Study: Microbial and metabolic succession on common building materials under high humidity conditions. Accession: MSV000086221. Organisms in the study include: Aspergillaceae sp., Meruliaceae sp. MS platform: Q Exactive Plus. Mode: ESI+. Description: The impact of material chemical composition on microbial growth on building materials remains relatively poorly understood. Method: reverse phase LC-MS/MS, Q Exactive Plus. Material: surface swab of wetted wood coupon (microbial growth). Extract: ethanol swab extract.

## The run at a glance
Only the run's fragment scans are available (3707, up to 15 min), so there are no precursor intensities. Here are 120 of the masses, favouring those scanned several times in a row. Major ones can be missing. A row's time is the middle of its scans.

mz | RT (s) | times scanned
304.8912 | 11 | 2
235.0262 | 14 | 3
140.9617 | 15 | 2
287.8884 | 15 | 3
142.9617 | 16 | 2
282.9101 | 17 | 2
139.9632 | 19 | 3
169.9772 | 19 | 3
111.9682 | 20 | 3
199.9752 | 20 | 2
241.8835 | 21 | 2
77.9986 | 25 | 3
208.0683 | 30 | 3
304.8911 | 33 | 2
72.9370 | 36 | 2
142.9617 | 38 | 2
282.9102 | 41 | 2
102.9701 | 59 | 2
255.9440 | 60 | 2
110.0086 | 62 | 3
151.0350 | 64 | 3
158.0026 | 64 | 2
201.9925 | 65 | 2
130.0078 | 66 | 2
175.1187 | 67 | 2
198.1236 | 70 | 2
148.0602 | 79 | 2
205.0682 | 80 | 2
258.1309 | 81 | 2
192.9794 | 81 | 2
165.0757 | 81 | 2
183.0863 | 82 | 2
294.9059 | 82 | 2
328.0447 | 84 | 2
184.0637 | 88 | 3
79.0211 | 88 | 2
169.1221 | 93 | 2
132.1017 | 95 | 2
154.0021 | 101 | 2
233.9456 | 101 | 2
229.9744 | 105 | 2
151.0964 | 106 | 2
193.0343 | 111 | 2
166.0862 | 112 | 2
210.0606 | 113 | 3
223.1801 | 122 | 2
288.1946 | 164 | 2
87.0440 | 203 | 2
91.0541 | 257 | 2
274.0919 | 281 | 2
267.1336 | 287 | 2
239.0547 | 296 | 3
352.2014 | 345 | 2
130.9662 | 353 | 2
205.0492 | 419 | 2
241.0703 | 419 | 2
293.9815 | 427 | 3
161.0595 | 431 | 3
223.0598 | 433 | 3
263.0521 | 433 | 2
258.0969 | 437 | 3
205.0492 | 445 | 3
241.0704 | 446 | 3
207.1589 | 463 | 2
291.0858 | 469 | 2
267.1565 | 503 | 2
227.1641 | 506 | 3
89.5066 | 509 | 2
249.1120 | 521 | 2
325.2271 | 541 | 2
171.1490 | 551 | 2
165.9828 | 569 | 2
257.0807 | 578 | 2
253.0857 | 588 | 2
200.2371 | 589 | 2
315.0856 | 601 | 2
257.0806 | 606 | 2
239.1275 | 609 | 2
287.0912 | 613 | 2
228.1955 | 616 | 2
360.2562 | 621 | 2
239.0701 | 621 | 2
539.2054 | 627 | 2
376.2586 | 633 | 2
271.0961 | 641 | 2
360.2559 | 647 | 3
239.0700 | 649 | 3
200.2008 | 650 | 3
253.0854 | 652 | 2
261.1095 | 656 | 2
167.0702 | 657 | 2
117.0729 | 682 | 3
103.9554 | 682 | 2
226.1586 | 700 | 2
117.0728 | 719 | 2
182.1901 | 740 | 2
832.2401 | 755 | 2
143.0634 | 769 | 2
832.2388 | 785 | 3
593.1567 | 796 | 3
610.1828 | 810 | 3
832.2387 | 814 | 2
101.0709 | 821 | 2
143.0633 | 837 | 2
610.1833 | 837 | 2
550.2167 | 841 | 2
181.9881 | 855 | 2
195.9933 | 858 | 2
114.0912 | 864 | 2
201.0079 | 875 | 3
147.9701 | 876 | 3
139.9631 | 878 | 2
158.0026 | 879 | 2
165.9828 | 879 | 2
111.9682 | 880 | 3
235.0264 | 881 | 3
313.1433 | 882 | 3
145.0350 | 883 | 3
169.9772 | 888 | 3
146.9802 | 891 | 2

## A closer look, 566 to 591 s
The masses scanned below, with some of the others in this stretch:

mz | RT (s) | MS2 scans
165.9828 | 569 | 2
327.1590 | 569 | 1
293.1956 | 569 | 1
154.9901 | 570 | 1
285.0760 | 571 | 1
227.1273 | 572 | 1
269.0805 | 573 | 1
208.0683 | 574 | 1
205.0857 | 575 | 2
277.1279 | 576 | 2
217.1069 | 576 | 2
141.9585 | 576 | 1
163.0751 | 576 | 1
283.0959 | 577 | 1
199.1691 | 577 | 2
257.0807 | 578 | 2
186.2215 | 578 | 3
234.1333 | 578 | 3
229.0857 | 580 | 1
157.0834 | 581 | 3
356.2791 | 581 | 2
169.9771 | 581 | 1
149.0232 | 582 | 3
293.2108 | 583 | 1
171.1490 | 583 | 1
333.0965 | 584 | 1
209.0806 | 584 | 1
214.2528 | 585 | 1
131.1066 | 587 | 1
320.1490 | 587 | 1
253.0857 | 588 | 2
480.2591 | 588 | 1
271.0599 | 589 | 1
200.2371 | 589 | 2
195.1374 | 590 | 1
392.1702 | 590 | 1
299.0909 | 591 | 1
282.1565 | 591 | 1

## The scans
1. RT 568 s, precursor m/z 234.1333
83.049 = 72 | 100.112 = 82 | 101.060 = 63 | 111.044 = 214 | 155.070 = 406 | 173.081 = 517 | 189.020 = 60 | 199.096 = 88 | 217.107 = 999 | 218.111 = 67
Composition C10H20NO5+; not identified further. Confidence 1.00.
Peak formulas, by exact mass: 83.049 = C5H7O+ (loss of C5H13NO4); 101.060 = C5H9O2+ (loss of C5H11NO3); 111.044 = C6H7O2+; 155.070 = C8H11O3+; 173.081 = C8H13O4+ (loss of C2H7NO); 199.096 = C10H15O4+ (loss of H2O + NH3); 217.107 = C10H17O5+ (loss of NH3)

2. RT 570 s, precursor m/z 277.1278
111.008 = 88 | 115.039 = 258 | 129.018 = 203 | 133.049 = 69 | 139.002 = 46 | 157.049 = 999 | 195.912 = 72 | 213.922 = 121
Tentatively Triethyl citrate, CCOC(=O)CC(O)(CC(=O)OCC)C(=O)OCC (C12H20O7, [M+H]+). Confidence 0.62. Likely class: Carboxylic acids and derivatives.
Peak formulas, by exact mass: 111.008 = C5H3O3+; 115.039 = C5H7O3+ (loss of C7H14O4); 129.018 = C5H5O4+ (loss of C7H16O3); 133.049 = C5H9O4+ (loss of C7H12O3); 157.049 = C7H9O4+ (loss of C5H12O3)
Possible structures for C12H20O7 [M+H]+ (probability): Triethyl citrate, CCOC(=O)CC(O)(CC(=O)OCC)C(=O)OCC (0.62); triethyl 1-hydroxypropane-1,2,3-tricarboxylate, CCOC(=O)CC(C(=O)OCC)C(O)C(=O)OCC (0.03); 2,5-diethoxy-3-ethoxycarbonyl-5-oxopentanoic acid, CCOC(=O)CC(C(=O)OCC)C(OCC)C(=O)O (0.03); none of these (0.32)

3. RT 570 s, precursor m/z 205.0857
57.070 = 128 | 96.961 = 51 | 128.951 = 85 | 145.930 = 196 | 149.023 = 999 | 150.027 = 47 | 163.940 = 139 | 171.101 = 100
Tentatively Monobutyl phthalate, CCCCOC(=O)c1ccccc1C(=O)O or a related isomer (C12H14O4, [M+H-H2O]+). Confidence 0.67.
Peak formulas, by exact mass: 57.070 = C4H9+ (loss of C8H4O3); 149.023 = C8H5O3+ (loss of C4H8)
Possible structures for C12H14O4 [M+H-H2O]+ (probability): Monobutyl phthalate, CCCCOC(=O)c1ccccc1C(=O)O (0.27); none of these (0.73)

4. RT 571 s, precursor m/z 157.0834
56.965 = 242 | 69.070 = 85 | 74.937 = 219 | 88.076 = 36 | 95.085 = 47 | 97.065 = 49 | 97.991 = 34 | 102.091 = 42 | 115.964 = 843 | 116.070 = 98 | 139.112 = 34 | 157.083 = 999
Composition C6H14NaO3+; not identified further. This ion alone may not settle the call. Some main peaks are unassigned, so the spectrum may be mixed.

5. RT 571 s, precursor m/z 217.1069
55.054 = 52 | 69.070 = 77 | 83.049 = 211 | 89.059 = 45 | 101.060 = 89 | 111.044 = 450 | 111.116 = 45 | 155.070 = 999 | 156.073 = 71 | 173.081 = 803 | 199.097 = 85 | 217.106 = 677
Composition C10H17O5+; not identified further. Confidence 0.99.
Peak formulas, by exact mass: 55.054 = C4H7+ (loss of C6H10O5); 69.070 = C5H9+ (loss of C5H8O5); 83.049 = C5H7O+ (loss of C5H10O4); 89.059 = C4H9O2+ (loss of C6H8O3); 101.060 = C5H9O2+ (loss of C5H8O3); 111.044 = C6H7O2+ (loss of C4H10O3); 111.116 = C8H15+ (loss of C2H2O5); 155.070 = C8H11O3+ (loss of C2H6O2); 173.081 = C8H13O4+ (loss of C2H4O); 199.097 = C10H15O4+ (loss of H2O); 217.106 = C10H17O5+ precursor

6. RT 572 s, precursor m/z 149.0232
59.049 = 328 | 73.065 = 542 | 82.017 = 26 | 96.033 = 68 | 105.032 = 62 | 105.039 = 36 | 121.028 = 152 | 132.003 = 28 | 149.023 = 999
Composition C8H5O3+; not identified further. Possibly formed in the source.

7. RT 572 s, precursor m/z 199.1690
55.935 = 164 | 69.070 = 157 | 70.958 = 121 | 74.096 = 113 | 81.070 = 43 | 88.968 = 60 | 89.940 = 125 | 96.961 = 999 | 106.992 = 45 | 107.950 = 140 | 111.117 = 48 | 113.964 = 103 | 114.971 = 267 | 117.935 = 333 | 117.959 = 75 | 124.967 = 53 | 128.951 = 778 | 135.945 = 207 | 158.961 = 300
Ion formula probably C12H23O2+. Some main peaks are unassigned, so the spectrum may be mixed.

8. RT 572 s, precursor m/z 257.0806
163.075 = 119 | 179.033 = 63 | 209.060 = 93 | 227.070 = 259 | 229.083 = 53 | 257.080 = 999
Composition C15H13O4+; not identified further. Confidence 0.98.
Peak formulas, by exact mass: 179.033 = C9H7O4+ (loss of C6H6); 209.060 = C14H9O2+ (loss of CH4O2); 227.070 = C14H11O3+ (loss of CH2O); 257.080 = C15H13O4+ precursor
Possible structures (probability): spiro[benzo[c]chromene-6,3'-oxetane]-3,8-diol, Oc1ccc2c(c1)OC1(COC1)c1cc(O)ccc1-2 as [M+H]+ (0.14); methysticin, COC1=CC(=O)OC(C=Cc2ccc3c(c2)OCO3)C1 as [M+H-H2O]+ (0.06); 6-[methoxy(phenyl)methylidene]-1,3-benzodioxol-5-one, COC(=C1C=C2OCOC2=CC1=O)c1ccccc1 as [M+H]+ (0.06); none of these (0.74)

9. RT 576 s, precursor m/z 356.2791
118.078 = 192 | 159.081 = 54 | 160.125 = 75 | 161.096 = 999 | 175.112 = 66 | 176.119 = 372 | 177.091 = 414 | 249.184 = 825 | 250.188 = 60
Tentatively 1,4-bis(2-tert-butylperoxypropan-2-yl)benzene, CC(C)(C)OOC(C)(C)c1ccc(C(C)(C)OOC(C)(C)C)cc1 (C20H34O4, [M+NH4]+). Confidence 0.57.
Peak formulas, by exact mass: 118.078 = C9H10+•; 159.081 = C11H11O+; 161.096 = C11H13O+; 175.112 = C12H15O+; 176.119 = C12H16O+•; 177.091 = C11H13O2+
Possible structures for C20H34O4 [M+NH4]+ (probability): 1,4-bis(2-tert-butylperoxypropan-2-yl)benzene, CC(C)(C)OOC(C)(C)c1ccc(C(C)(C)OOC(C)(C)C)cc1 (0.57); none of these (0.43)

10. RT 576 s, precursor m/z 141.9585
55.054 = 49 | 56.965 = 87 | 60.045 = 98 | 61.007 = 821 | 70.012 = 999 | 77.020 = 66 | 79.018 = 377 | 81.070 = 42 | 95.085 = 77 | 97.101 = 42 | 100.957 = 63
No confident match or formula.

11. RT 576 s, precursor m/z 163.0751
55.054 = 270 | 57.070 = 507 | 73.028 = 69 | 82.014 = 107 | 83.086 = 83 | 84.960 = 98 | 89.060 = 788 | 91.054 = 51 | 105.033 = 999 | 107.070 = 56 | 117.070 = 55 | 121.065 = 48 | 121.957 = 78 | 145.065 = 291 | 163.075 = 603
Composition C10H11O2+; not identified further. Confidence 1.00.
Peak formulas, by exact mass: 55.054 = C4H7+ (loss of C6H4O2); 73.028 = C3H5O2+ (loss of C7H6); 91.054 = C7H7+ (loss of C3H4O2); 105.033 = C7H5O+ (loss of C3H6O); 117.070 = C9H9+ (loss of CH2O2); 121.065 = C8H9O+ (loss of C2H2O); 145.065 = C10H9O+ (loss of H2O); 163.075 = C10H11O2+ precursor

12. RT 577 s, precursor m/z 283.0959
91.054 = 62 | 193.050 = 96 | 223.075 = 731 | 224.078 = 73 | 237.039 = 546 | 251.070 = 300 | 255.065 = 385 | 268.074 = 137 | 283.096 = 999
Ion formula probably C17H15O4+. Confidence 0.83.
Peak formulas, by exact mass: 91.054 = C7H7+ (loss of C10H8O4); 223.075 = C15H11O2+ (loss of C2H4O2); 251.070 = C16H11O3+ (loss of CH4O); 255.065 = C15H11O4+ (loss of C2H4); 268.074 = C16H12O4+•; 283.096 = C17H15O4+ precursor

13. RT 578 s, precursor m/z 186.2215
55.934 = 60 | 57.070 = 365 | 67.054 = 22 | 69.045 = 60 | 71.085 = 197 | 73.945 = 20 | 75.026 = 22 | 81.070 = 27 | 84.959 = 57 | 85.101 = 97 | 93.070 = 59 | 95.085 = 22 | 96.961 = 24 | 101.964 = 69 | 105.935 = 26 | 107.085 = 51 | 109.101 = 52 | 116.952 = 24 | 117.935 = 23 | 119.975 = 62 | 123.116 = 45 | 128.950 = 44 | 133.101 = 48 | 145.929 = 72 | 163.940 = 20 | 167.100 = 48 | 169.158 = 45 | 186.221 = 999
Composition C12H28N+; not identified further.

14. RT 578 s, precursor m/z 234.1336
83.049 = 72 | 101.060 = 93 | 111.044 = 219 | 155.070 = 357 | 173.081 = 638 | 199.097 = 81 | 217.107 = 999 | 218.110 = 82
Composition C10H20NO5+; not identified further. Confidence 1.00.
Peak formulas, by exact mass: 83.049 = C5H7O+ (loss of C5H13NO4); 101.060 = C5H9O2+ (loss of C5H11NO3); 111.044 = C6H7O2+; 155.070 = C8H11O3+; 173.081 = C8H13O4+ (loss of C2H7NO); 199.097 = C10H15O4+ (loss of H2O + NH3); 217.107 = C10H17O5+ (loss of NH3)

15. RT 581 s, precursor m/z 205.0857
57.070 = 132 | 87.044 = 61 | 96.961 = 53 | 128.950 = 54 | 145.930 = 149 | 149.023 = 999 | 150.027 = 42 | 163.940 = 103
Composition C12H13O3+; not identified further. A better scan would help confirm this. Confidence 0.92.
Peak formulas, by exact mass: 57.070 = C4H9+ (loss of C8H4O3); 87.044 = C4H7O2+ (loss of C8H6O); 149.023 = C8H5O3+ (loss of C4H8)
Possible structures for C12H14O4 [M+H-H2O]+ (probability): Diethyl phthalate, CCOC(=O)c1ccccc1C(=O)OCC (0.24); Monobutyl phthalate, CCCCOC(=O)c1ccccc1C(=O)O (0.07); none of these (0.69)

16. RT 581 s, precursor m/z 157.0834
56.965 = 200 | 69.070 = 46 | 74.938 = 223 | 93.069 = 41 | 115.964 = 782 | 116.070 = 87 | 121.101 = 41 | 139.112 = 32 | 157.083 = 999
Composition C6H14NaO3+; not identified further. This ion alone may not settle the call. Some main peaks are unassigned, so the spectrum may be mixed.

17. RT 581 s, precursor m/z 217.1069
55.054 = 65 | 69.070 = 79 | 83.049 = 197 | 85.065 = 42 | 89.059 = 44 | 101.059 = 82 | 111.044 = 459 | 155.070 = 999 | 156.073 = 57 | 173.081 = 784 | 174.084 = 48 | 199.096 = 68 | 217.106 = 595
Composition C10H17O5+; not identified further. Confidence 0.99.
Peak formulas, by exact mass: 55.054 = C4H7+ (loss of C6H10O5); 69.070 = C5H9+ (loss of C5H8O5); 83.049 = C5H7O+ (loss of C5H10O4); 85.065 = C5H9O+ (loss of C5H8O4); 89.059 = C4H9O2+ (loss of C6H8O3); 101.059 = C5H9O2+ (loss of C5H8O3); 111.044 = C6H7O2+ (loss of C4H10O3); 155.070 = C8H11O3+ (loss of C2H6O2); 173.081 = C8H13O4+ (loss of C2H4O); 199.096 = C10H15O4+ (loss of H2O); 217.106 = C10H17O5+ precursor

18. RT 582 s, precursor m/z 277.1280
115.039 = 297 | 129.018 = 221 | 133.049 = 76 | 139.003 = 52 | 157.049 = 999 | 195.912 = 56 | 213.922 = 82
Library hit: Triethyl citrate; C12H20O7; [M+H]+; CCOC(=O)CC(O)(CC(=O)OCC)C(=O)OCC. Class: Carboxylic acids and derivatives.
Peak formulas, by exact mass: 115.039 = C5H7O3+ (loss of C7H14O4); 129.018 = C5H5O4+ (loss of C7H16O3); 133.049 = C5H9O4+ (loss of C7H12O3); 157.049 = C7H9O4+ (loss of C5H12O3)

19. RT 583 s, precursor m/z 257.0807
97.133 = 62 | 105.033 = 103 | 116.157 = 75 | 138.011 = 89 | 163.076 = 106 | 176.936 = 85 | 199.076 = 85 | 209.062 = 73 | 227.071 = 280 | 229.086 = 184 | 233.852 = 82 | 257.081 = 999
Composition C15H13O4+; not identified further. Confidence 0.95.
Peak formulas, by exact mass: 105.033 = C7H5O+ (loss of C8H8O3); 199.076 = C13H11O2+ (loss of C2H2O2); 227.071 = C14H11O3+ (loss of CH2O); 229.086 = C14H13O3+ (loss of CO); 257.081 = C15H13O4+ precursor

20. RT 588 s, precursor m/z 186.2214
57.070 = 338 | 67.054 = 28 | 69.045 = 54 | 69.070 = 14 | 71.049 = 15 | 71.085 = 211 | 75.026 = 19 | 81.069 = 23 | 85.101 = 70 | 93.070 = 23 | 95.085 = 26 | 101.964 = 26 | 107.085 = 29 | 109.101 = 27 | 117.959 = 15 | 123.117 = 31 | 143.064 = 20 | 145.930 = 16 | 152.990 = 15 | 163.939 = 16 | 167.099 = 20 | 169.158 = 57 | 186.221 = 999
Composition C12H28N+; not identified further. Confidence 1.00. Likely class: Organonitrogen compounds.
Peak formulas, by exact mass: 57.070 = C4H9+ (loss of C8H19N); 69.070 = C5H9+; 71.085 = C5H11+ (loss of C7H17N); 85.101 = C6H13+ (loss of C6H15N); 186.221 = C12H28N+ precursor

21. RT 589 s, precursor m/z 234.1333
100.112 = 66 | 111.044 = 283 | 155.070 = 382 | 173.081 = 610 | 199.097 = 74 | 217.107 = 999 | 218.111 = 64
Composition C10H20NO5+; not identified further. Confidence 1.00.
Peak formulas, by exact mass: 111.044 = C6H7O2+; 155.070 = C8H11O3+; 173.081 = C8H13O4+ (loss of C2H7NO); 199.097 = C10H15O4+ (loss of H2O + NH3); 217.107 = C10H17O5+ (loss of NH3)

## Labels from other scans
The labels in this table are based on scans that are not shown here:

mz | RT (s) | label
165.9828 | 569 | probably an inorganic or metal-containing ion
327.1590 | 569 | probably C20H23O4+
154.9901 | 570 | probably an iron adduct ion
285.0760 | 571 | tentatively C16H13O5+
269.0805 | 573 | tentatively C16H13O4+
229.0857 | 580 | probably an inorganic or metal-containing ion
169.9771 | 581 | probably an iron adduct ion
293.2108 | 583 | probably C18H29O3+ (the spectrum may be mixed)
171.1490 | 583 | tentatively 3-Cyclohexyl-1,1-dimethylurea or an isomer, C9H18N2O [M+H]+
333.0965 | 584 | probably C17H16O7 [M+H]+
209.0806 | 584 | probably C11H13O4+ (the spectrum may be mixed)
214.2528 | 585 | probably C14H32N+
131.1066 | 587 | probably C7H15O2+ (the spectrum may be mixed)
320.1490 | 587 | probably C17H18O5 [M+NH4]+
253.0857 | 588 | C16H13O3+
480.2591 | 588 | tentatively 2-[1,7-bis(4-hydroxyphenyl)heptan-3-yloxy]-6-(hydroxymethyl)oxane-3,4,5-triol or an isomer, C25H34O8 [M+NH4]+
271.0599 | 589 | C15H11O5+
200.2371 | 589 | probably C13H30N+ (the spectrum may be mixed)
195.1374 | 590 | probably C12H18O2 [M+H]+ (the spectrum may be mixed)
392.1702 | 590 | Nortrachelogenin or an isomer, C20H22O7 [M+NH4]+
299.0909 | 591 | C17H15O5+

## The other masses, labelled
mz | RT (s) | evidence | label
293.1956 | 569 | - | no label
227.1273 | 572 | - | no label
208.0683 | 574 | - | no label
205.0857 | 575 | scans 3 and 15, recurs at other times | tentatively Monobutyl phthalate or an isomer, C12H14O4 [M+H-H2O]+, usually a lab contaminant (perhaps background, or a peak's tail)
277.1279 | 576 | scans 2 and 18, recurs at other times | putatively Triethyl citrate, C12H20O7 [M+H]+, usually a lab contaminant (perhaps background, or a peak's tail)
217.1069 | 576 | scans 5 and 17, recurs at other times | C10H17O5+ (perhaps background, or a peak's tail)
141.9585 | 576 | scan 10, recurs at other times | no label (perhaps background, or a peak's tail)
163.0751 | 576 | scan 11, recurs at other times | C10H11O2+ (perhaps background, or a peak's tail)
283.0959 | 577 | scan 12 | tentatively C17H15O4+
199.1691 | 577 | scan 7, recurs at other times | tentatively C12H23O2+ (the spectrum may be mixed) (perhaps background, or a peak's tail)
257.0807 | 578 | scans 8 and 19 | C15H13O4+
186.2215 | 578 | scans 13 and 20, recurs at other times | probably C12H28N+ (perhaps background, or a peak's tail)
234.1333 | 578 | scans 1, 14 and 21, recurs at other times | C10H20NO5+ (perhaps background, or a peak's tail)
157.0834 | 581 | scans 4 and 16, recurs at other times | probably C6H14NaO3+ (the spectrum may be mixed) (perhaps background, or a peak's tail)
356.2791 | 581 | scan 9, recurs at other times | tentatively 1,4-bis(2-tert-butylperoxypropan-2-yl)benzene, C20H34O4 [M+NH4]+, usually a lab contaminant (perhaps background, or a peak's tail)
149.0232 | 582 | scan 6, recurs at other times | probably C8H5O3+ (perhaps background, or a peak's tail)
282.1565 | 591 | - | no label